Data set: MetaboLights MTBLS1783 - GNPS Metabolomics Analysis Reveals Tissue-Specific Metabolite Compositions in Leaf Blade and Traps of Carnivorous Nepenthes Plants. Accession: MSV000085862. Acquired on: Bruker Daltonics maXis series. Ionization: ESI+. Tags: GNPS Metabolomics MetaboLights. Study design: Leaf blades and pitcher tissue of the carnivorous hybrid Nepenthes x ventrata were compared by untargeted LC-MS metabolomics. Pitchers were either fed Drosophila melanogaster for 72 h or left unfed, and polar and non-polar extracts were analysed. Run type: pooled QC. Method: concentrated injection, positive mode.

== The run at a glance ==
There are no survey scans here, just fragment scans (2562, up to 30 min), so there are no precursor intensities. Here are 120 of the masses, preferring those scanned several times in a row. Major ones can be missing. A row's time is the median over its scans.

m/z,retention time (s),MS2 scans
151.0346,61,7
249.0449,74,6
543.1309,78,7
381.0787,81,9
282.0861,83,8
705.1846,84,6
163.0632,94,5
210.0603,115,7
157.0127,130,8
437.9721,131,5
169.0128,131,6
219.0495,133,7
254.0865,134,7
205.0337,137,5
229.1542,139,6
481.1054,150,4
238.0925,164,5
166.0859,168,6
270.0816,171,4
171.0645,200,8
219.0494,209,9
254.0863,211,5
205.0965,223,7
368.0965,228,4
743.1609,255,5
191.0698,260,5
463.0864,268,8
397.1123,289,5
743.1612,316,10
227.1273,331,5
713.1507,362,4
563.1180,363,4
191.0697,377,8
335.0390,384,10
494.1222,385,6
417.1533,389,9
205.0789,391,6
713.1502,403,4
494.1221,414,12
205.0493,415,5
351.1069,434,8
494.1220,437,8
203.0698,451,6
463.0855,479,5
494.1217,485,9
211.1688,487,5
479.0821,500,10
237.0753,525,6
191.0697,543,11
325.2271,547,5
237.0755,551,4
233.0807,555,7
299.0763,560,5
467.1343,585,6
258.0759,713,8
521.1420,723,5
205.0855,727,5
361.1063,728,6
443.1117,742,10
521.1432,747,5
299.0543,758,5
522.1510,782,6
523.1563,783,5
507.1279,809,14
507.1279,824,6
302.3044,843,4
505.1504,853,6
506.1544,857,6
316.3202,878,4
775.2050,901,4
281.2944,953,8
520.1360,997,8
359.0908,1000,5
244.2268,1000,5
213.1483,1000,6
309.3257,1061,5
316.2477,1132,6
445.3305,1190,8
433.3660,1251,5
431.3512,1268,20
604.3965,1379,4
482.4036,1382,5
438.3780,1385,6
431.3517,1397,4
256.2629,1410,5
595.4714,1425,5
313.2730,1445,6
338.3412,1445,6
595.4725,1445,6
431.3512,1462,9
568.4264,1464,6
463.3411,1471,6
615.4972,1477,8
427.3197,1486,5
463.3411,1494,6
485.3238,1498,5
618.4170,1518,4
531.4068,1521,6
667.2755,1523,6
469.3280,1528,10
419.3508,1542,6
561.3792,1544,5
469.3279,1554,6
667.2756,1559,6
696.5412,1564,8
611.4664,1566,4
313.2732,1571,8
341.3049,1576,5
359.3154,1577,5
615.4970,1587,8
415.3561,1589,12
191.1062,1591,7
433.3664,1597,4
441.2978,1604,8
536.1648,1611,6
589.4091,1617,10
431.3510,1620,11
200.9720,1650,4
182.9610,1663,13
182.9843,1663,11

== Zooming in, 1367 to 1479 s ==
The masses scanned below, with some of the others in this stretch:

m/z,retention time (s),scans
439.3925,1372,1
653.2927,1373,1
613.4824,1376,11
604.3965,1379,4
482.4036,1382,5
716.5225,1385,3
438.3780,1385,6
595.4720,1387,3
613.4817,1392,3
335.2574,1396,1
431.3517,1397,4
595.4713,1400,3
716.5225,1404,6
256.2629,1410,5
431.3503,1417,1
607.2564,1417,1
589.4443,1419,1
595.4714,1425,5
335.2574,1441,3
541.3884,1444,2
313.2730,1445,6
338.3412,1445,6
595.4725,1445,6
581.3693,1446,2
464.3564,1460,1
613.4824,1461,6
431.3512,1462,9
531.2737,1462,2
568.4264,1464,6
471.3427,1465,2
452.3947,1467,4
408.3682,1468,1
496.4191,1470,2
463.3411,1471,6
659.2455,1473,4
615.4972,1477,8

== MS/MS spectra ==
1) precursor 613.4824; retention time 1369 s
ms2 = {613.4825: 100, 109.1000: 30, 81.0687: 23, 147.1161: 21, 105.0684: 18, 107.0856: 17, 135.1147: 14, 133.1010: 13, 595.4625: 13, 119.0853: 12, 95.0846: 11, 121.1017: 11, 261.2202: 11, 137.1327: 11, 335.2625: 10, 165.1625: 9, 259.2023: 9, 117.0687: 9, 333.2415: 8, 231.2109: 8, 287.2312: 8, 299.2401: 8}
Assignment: Composition C39H65O5+; not identified further.
Peaks: 95.0846 C7H11+ | 107.0856 C8H11+ | 109.1000 C8H13+ | 117.0687 C9H9+ | 119.0853 C9H11+ | 121.1017 C9H13+ | 133.1010 C10H13+ | 137.1327 C10H17+ | 147.1161 C11H15+ | 165.1625 C12H21+ | 231.2109 C17H27+ | 261.2202 C18H29O+ | 333.2415 C21H33O3+ | 613.4825 C39H65O5+ precursor

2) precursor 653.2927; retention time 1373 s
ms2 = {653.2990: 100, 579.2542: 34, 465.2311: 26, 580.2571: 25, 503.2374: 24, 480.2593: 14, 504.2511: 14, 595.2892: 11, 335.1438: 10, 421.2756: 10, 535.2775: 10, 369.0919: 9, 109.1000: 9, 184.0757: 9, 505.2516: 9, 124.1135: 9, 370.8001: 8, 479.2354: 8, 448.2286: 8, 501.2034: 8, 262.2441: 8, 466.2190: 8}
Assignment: Best ion formula, uncertain: C37H41N4O7+. This scan alone may not settle the call.
Peaks: 109.1000 C8H13+ | 184.0757 C12H10NO+ | 335.1438 C25H19O+ | 421.2756 C31H35N+• | 465.2311 C34H29N2+ | 466.2190 C25H30N4O5+• | 505.2516 C36H31N3+• | 580.2571 C35H36N2O6+• | 595.2892 C35H39N4O5+ | 653.2990 C37H41N4O7+ precursor

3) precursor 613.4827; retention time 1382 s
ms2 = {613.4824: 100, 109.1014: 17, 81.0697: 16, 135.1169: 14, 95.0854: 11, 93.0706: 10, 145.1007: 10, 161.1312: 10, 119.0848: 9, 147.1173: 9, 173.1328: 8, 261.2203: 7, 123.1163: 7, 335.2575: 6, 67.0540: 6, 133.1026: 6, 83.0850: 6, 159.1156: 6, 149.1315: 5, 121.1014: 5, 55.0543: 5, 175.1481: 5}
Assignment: C39H65O5+; most likely C39H64O5 as [M+H]+. No structure assigned.
Peaks: 55.0543 C4H7+ | 67.0540 C5H7+ | 81.0697 C6H9+ | 83.0850 C6H11+ | 93.0706 C7H9+ | 95.0854 C7H11+ | 109.1014 C8H13+ | 119.0848 C9H11+ | 121.1014 C9H13+ | 123.1163 C9H15+ | 135.1169 C10H15+ | 145.1007 C11H13+ | 147.1173 C11H15+ | 149.1315 C11H17+ | 159.1156 C12H15+ | 161.1312 C12H17+ | 173.1328 C13H17+ | 175.1481 C13H19+ | 261.2203 C18H29O+ | 335.2575 C21H35O3+ | 613.4824 C39H65O5+ precursor

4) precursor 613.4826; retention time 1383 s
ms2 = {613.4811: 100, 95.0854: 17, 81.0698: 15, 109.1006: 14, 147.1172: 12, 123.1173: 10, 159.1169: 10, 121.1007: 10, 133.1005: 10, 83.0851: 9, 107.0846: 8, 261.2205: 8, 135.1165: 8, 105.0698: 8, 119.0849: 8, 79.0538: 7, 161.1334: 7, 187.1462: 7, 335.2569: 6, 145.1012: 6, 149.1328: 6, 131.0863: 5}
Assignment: C39H65O5+; most likely C39H64O5 as [M+H]+. No structure assigned.
Peaks: 79.0538 C6H7+ | 81.0698 C6H9+ | 83.0851 C6H11+ | 95.0854 C7H11+ | 105.0698 C8H9+ | 107.0846 C8H11+ | 109.1006 C8H13+ | 119.0849 C9H11+ | 121.1007 C9H13+ | 123.1173 C9H15+ | 133.1005 C10H13+ | 135.1165 C10H15+ | 145.1012 C11H13+ | 147.1172 C11H15+ | 149.1328 C11H17+ | 159.1169 C12H15+ | 261.2205 C18H29O+ | 335.2569 C21H35O3+ | 613.4811 C39H65O5+ precursor

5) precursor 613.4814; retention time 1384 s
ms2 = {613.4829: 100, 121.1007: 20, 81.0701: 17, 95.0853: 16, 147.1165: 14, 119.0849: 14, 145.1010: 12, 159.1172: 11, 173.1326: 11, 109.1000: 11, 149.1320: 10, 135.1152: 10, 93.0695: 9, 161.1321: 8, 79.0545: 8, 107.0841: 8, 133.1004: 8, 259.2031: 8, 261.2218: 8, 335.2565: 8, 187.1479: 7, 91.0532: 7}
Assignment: C39H65O5+; most likely C39H64O5 as [M+H]+. No structure assigned.
Peaks: 79.0545 C6H7+ | 81.0701 C6H9+ | 91.0532 C7H7+ | 93.0695 C7H9+ | 95.0853 C7H11+ | 109.1000 C8H13+ | 119.0849 C9H11+ | 121.1007 C9H13+ | 133.1004 C10H13+ | 145.1010 C11H13+ | 147.1165 C11H15+ | 149.1320 C11H17+ | 159.1172 C12H15+ | 161.1321 C12H17+ | 173.1326 C13H17+ | 187.1479 C14H19+ | 261.2218 C18H29O+ | 335.2565 C21H35O3+ | 613.4829 C39H65O5+ precursor

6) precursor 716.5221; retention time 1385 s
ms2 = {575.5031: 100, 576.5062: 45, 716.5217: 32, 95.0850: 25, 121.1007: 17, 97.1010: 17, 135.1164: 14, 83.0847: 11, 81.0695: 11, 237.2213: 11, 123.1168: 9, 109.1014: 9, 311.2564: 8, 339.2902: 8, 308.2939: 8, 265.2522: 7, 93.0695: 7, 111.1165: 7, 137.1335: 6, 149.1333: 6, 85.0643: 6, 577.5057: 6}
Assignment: [M+H]+ of PE 34:2, C39H74NO8P (rule-based lipid annotation). Sum composition; the individual chains are not resolved.
Peaks: 81.0695 C6H9+ | 83.0847 C6H11+ | 85.0643 C5H9O+ | 93.0695 C7H9+ | 95.0850 C7H11+ | 97.1010 C7H13+ | 109.1014 C8H13+ | 111.1165 C8H15+ | 121.1007 C9H13+ | 123.1168 C9H15+ | 135.1164 C10H15+ | 237.2213 C16H29O+ | 265.2522 C18H33O+ | 308.2939 C20H38NO+ | 311.2564 C19H35O3+ | 339.2902 C21H39O3+ | 575.5031 C37H67O4+ | 716.5217 C39H75NO8P+ precursor

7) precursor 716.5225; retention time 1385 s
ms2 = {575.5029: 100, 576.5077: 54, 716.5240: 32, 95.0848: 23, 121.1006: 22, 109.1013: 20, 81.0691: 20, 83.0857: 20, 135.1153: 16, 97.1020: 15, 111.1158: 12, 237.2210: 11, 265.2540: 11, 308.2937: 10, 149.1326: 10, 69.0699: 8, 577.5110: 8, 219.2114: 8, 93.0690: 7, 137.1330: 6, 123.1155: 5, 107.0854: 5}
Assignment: phosphatidylethanolamine; PE 34:2; C39H74NO8P; [M+H]+.
Peaks: 69.0699 C5H9+ | 81.0691 C6H9+ | 83.0857 C6H11+ | 93.0690 C7H9+ | 95.0848 C7H11+ | 97.1020 C7H13+ | 107.0854 C8H11+ | 109.1013 C8H13+ | 111.1158 C8H15+ | 121.1006 C9H13+ | 137.1330 C10H17+ | 149.1326 C11H17+ | 237.2210 C16H29O+ | 308.2937 C20H38NO+ | 575.5029 C37H67O4+ | 576.5077 C37H68O4+• | 716.5240 C39H75NO8P+ precursor

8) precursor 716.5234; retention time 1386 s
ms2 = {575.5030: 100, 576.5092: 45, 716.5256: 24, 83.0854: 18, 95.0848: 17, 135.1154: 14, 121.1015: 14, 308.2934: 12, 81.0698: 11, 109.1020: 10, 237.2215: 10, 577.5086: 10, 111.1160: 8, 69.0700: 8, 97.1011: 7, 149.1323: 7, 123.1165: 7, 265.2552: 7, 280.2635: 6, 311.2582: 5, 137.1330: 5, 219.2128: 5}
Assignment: phosphatidylethanolamine; PE 34:2; C39H74NO8P; [M+H]+. Only the total of carbons and double bonds is known.
Peaks: 69.0700 C5H9+ | 81.0698 C6H9+ | 83.0854 C6H11+ | 95.0848 C7H11+ | 97.1011 C7H13+ | 111.1160 C8H15+ | 121.1015 C9H13+ | 123.1165 C9H15+ | 137.1330 C10H17+ | 149.1323 C11H17+ | 237.2215 C16H29O+ | 280.2635 C18H34NO+ | 308.2934 C20H38NO+ | 311.2582 C19H35O3+ | 575.5030 C37H67O4+ | 716.5256 C39H75NO8P+ precursor

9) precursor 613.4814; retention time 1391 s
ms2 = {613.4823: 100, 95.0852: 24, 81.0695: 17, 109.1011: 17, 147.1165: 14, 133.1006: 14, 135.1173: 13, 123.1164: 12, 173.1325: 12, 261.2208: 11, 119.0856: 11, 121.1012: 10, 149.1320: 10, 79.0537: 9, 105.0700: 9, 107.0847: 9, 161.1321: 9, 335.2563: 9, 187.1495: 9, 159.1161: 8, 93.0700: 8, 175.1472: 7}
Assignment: C39H65O5+; most likely C39H64O5 as [M+H]+. No structure assigned. Class: Glycerolipids.
Peaks: 79.0537 C6H7+ | 81.0695 C6H9+ | 93.0700 C7H9+ | 95.0852 C7H11+ | 105.0700 C8H9+ | 107.0847 C8H11+ | 109.1011 C8H13+ | 119.0856 C9H11+ | 121.1012 C9H13+ | 123.1164 C9H15+ | 133.1006 C10H13+ | 135.1173 C10H15+ | 147.1165 C11H15+ | 149.1320 C11H17+ | 159.1161 C12H15+ | 161.1321 C12H17+ | 173.1325 C13H17+ | 175.1472 C13H19+ | 261.2208 C18H29O+ | 335.2563 C21H35O3+ | 613.4823 C39H65O5+ precursor

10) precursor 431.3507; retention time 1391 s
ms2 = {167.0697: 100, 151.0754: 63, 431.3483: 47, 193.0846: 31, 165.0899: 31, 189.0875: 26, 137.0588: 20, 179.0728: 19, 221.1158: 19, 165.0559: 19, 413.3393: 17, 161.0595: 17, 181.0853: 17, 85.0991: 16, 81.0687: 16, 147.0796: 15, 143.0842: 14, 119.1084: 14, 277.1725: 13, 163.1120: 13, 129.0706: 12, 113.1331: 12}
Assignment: Composition C28H47O3+; not identified further.
Peaks: 113.1331 C8H17+ | 129.0706 C10H9+ | 137.0588 C8H9O2+ | 147.0796 C10H11O+ | 151.0754 C9H11O2+ | 161.0595 C10H9O2+ | 163.1120 C11H15O+ | 165.0899 C10H13O2+ | 167.0697 C9H11O3+ | 181.0853 C10H13O3+ | 193.0846 C11H13O3+ | 221.1158 C13H17O3+ | 413.3393 C28H45O2+ | 431.3483 C28H47O3+ precursor

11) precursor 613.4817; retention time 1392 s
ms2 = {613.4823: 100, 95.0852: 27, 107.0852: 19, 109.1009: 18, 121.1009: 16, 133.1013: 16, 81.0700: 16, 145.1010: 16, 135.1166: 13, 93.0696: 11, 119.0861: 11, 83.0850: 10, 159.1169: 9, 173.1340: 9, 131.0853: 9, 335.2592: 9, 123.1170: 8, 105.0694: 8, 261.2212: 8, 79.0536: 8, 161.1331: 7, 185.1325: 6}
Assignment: C39H65O5+; most likely C39H64O5 as [M+H]+. No structure assigned.
Peaks: 79.0536 C6H7+ | 81.0700 C6H9+ | 83.0850 C6H11+ | 93.0696 C7H9+ | 95.0852 C7H11+ | 105.0694 C8H9+ | 107.0852 C8H11+ | 109.1009 C8H13+ | 119.0861 C9H11+ | 121.1009 C9H13+ | 123.1170 C9H15+ | 131.0853 C10H11+ | 133.1013 C10H13+ | 135.1166 C10H15+ | 145.1010 C11H13+ | 159.1169 C12H15+ | 161.1331 C12H17+ | 185.1325 C14H17+ | 261.2212 C18H29O+ | 613.4823 C39H65O5+ precursor

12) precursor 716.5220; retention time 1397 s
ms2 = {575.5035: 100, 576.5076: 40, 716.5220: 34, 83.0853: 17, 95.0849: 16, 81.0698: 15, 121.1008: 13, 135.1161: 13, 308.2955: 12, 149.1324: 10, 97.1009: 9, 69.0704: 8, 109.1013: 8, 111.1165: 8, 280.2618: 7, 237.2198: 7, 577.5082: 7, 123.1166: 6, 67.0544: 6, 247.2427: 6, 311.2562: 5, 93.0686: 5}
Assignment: Fragments are those of a phosphatidylethanolamine. Mass fits PE 34:2, C39H74NO8P, as [M+H]+. Sum composition; the individual chains are not resolved.
Peaks: 67.0544 C5H7+ | 69.0704 C5H9+ | 81.0698 C6H9+ | 83.0853 C6H11+ | 95.0849 C7H11+ | 97.1009 C7H13+ | 109.1013 C8H13+ | 111.1165 C8H15+ | 121.1008 C9H13+ | 123.1166 C9H15+ | 135.1161 C10H15+ | 149.1324 C11H17+ | 237.2198 C16H29O+ | 247.2427 C18H31+ | 280.2618 C18H34NO+ | 308.2955 C20H38NO+ | 311.2562 C19H35O3+ | 575.5035 C37H67O4+ | 716.5220 C39H75NO8P+ precursor

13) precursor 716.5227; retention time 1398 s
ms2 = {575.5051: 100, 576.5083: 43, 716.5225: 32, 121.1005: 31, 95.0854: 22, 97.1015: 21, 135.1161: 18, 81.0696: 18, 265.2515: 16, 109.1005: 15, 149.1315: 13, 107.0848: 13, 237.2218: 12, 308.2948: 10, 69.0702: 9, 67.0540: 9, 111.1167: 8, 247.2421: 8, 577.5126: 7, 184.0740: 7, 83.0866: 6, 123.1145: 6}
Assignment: Composition C39H75NO8P+; not identified further. Class: Glycerophospholipids.
Peaks: 67.0540 C5H7+ | 69.0702 C5H9+ | 81.0696 C6H9+ | 95.0854 C7H11+ | 97.1015 C7H13+ | 107.0848 C8H11+ | 109.1005 C8H13+ | 111.1167 C8H15+ | 121.1005 C9H13+ | 135.1161 C10H15+ | 149.1315 C11H17+ | 237.2218 C16H29O+ | 247.2421 C18H31+ | 265.2515 C18H33O+ | 308.2948 C20H38NO+ | 575.5051 C37H67O4+ | 716.5225 C39H75NO8P+ precursor

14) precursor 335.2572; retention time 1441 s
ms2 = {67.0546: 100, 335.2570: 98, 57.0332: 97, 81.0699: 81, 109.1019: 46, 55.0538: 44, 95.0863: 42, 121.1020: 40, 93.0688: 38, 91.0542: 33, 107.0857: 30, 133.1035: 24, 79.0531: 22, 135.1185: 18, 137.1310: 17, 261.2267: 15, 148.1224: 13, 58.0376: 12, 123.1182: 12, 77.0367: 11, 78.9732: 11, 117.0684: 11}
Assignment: Composition C21H35O3+; not identified further.
Peaks: 55.0538 C4H7+ | 57.0332 C3H5O+ | 67.0546 C5H7+ | 81.0699 C6H9+ | 91.0542 C7H7+ | 93.0688 C7H9+ | 95.0863 C7H11+ | 107.0857 C8H11+ | 109.1019 C8H13+ | 335.2570 C21H35O3+ precursor

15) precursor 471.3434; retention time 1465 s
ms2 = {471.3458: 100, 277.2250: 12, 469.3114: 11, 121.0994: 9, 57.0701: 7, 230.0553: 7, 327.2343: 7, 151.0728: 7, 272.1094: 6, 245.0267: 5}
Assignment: Best ion formula, uncertain: C30H47O4+. This scan alone may not settle the call.

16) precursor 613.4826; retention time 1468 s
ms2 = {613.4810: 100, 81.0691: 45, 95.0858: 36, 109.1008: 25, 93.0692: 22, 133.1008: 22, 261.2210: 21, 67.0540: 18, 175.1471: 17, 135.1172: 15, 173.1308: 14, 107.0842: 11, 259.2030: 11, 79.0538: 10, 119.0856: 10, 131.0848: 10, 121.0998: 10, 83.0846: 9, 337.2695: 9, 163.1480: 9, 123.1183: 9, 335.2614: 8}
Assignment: C39H65O5+; most likely C39H64O5 as [M+H]+. No structure assigned.
Peaks: 67.0540 C5H7+ | 79.0538 C6H7+ | 81.0691 C6H9+ | 83.0846 C6H11+ | 93.0692 C7H9+ | 95.0858 C7H11+ | 109.1008 C8H13+ | 119.0856 C9H11+ | 131.0848 C10H11+ | 133.1008 C10H13+ | 135.1172 C10H15+ | 163.1480 C12H19+ | 175.1471 C13H19+ | 261.2210 C18H29O+ | 613.4810 C39H65O5+ precursor

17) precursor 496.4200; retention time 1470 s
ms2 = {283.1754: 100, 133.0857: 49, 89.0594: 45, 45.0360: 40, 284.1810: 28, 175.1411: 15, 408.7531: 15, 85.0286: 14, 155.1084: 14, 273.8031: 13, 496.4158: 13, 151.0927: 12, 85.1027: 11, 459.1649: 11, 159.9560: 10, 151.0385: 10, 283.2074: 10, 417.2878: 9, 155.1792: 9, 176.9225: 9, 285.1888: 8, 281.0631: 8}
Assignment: C26H58NO7+; most likely C26H54O7 as [M+NH4]+. No structure assigned.
Chance of each structure for C26H54O7 [M+NH4]+: 3,6,9,12,15,18-Hexaoxadotriacontan-1-ol, CCCCCCCCCCCCCCOCCOCCOCCOCCOCCOCCO: 0.38 | CCCCCCCCOCCOCCOCCOCCOCCOCCOCCCCCC: 0.03 | none of these: 0.59
Peaks: 85.0286 C4H5O2+ | 155.1792 C11H23+ | 283.1754 C12H27O7+ | 496.4158 C26H58NO7+ precursor

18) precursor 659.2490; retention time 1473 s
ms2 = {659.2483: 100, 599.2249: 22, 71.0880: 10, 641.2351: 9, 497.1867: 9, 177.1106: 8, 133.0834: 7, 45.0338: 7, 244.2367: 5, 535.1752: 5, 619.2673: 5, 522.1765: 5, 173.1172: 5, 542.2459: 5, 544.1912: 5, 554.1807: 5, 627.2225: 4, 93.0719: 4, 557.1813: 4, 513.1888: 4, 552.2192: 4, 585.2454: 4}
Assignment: Losses from the precursor: CH4O to 627.2225. Fragments with one fitting formula: 173.1172 C9H17O3+, 45.0338 C2H5O+.

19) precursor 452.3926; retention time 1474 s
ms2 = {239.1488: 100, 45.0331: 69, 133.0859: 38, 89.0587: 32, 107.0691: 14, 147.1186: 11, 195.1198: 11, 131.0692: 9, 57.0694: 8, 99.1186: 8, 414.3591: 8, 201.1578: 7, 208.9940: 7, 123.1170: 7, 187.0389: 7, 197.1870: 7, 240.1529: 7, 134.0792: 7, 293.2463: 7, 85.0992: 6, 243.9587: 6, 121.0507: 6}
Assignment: C24H54NO6+; most likely C24H50O6 as [M+NH4]+. No structure assigned.
Chance of each structure for C24H50O6 [M+NH4]+: CCCCCCCCCCCCCCOCCOCCOCCOCCOCCO: 0.43 | none of these: 0.57
Peaks: 45.0331 C2H5O+ | 57.0694 C4H9+ | 123.1170 C9H15+ | 131.0692 C6H11O3+ | 239.1488 C10H23O6+

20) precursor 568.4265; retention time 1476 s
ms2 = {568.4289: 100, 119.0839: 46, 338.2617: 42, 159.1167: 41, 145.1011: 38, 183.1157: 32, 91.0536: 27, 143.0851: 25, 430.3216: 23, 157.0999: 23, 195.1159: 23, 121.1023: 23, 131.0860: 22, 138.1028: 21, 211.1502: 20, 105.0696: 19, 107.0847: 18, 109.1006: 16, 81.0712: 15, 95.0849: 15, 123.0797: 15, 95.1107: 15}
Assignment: Fragments with one fitting formula: 159.1167 C12H15+, 145.1011 C11H13+, 143.0851 C11H11+, 131.0860 C10H11+, 109.1006 C8H13+, 107.0847 C8H11+, 105.0696 C8H9+, 95.0849 C7H11+, 91.0536 C7H7+.

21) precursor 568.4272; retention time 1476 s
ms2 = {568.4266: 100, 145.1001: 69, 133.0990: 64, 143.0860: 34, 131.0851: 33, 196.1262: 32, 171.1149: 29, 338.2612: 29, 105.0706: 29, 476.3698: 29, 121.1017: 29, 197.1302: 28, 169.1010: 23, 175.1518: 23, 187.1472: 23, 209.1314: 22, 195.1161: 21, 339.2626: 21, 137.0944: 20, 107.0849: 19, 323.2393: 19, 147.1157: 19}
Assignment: Fragments with one fitting formula: 169.1010 C13H13+, 143.0860 C11H11+, 131.0851 C10H11+, 121.1017 C9H13+, 107.0849 C8H11+.

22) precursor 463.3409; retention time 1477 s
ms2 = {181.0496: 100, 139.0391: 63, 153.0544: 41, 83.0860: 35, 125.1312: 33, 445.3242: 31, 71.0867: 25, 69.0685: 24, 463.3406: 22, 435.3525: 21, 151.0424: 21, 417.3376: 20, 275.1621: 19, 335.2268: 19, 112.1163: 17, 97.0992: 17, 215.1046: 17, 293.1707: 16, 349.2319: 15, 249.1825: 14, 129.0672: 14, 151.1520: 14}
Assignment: Composition C28H47O5+; not identified further.

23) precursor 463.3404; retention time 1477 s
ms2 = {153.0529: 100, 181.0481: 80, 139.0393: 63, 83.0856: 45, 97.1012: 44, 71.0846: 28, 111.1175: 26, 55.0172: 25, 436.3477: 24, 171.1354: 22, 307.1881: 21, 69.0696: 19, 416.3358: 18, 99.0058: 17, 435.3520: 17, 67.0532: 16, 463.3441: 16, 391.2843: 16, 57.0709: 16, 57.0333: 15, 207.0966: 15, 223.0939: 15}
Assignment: Best ion formula, uncertain: C28H47O5+.

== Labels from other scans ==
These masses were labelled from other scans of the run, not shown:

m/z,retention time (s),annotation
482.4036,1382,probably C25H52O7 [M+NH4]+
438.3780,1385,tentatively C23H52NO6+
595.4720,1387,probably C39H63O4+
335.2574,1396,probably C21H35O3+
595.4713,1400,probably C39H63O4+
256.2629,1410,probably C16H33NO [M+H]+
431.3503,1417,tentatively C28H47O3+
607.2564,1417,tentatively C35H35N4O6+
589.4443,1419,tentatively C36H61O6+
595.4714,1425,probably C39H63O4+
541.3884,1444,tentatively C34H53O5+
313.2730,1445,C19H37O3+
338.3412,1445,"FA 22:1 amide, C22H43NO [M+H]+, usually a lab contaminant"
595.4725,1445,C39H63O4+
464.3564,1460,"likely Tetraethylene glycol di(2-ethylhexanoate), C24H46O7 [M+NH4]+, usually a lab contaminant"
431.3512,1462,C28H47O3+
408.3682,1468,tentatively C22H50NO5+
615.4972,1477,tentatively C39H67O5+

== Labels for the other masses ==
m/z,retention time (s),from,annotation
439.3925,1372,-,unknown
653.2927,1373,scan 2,tentatively C37H41N4O7+
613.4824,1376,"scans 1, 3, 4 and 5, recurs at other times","probably C39H64O5 [M+H]+ (perhaps background, or a peak's tail)"
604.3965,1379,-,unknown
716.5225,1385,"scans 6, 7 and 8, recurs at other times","PE 34:2, C39H74NO8P [M+H]+ (perhaps background, or a peak's tail)"
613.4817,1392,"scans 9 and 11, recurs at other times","probably C39H64O5 [M+H]+ (perhaps background, or a peak's tail)"
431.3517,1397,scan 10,C28H47O3+
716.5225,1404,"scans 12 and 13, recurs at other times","PE 34:2, C39H74NO8P [M+H]+ (perhaps background, or a peak's tail)"
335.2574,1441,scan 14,C21H35O3+
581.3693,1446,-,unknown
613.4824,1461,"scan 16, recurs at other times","probably C39H64O5 [M+H]+ (perhaps background, or a peak's tail)"
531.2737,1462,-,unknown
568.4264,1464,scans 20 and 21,unknown
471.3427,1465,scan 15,tentatively C30H47O4+
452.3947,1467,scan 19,probably C24H50O6 [M+NH4]+
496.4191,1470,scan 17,probably C26H54O7 [M+NH4]+
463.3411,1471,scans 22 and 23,probably C28H47O5+
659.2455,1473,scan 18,unknown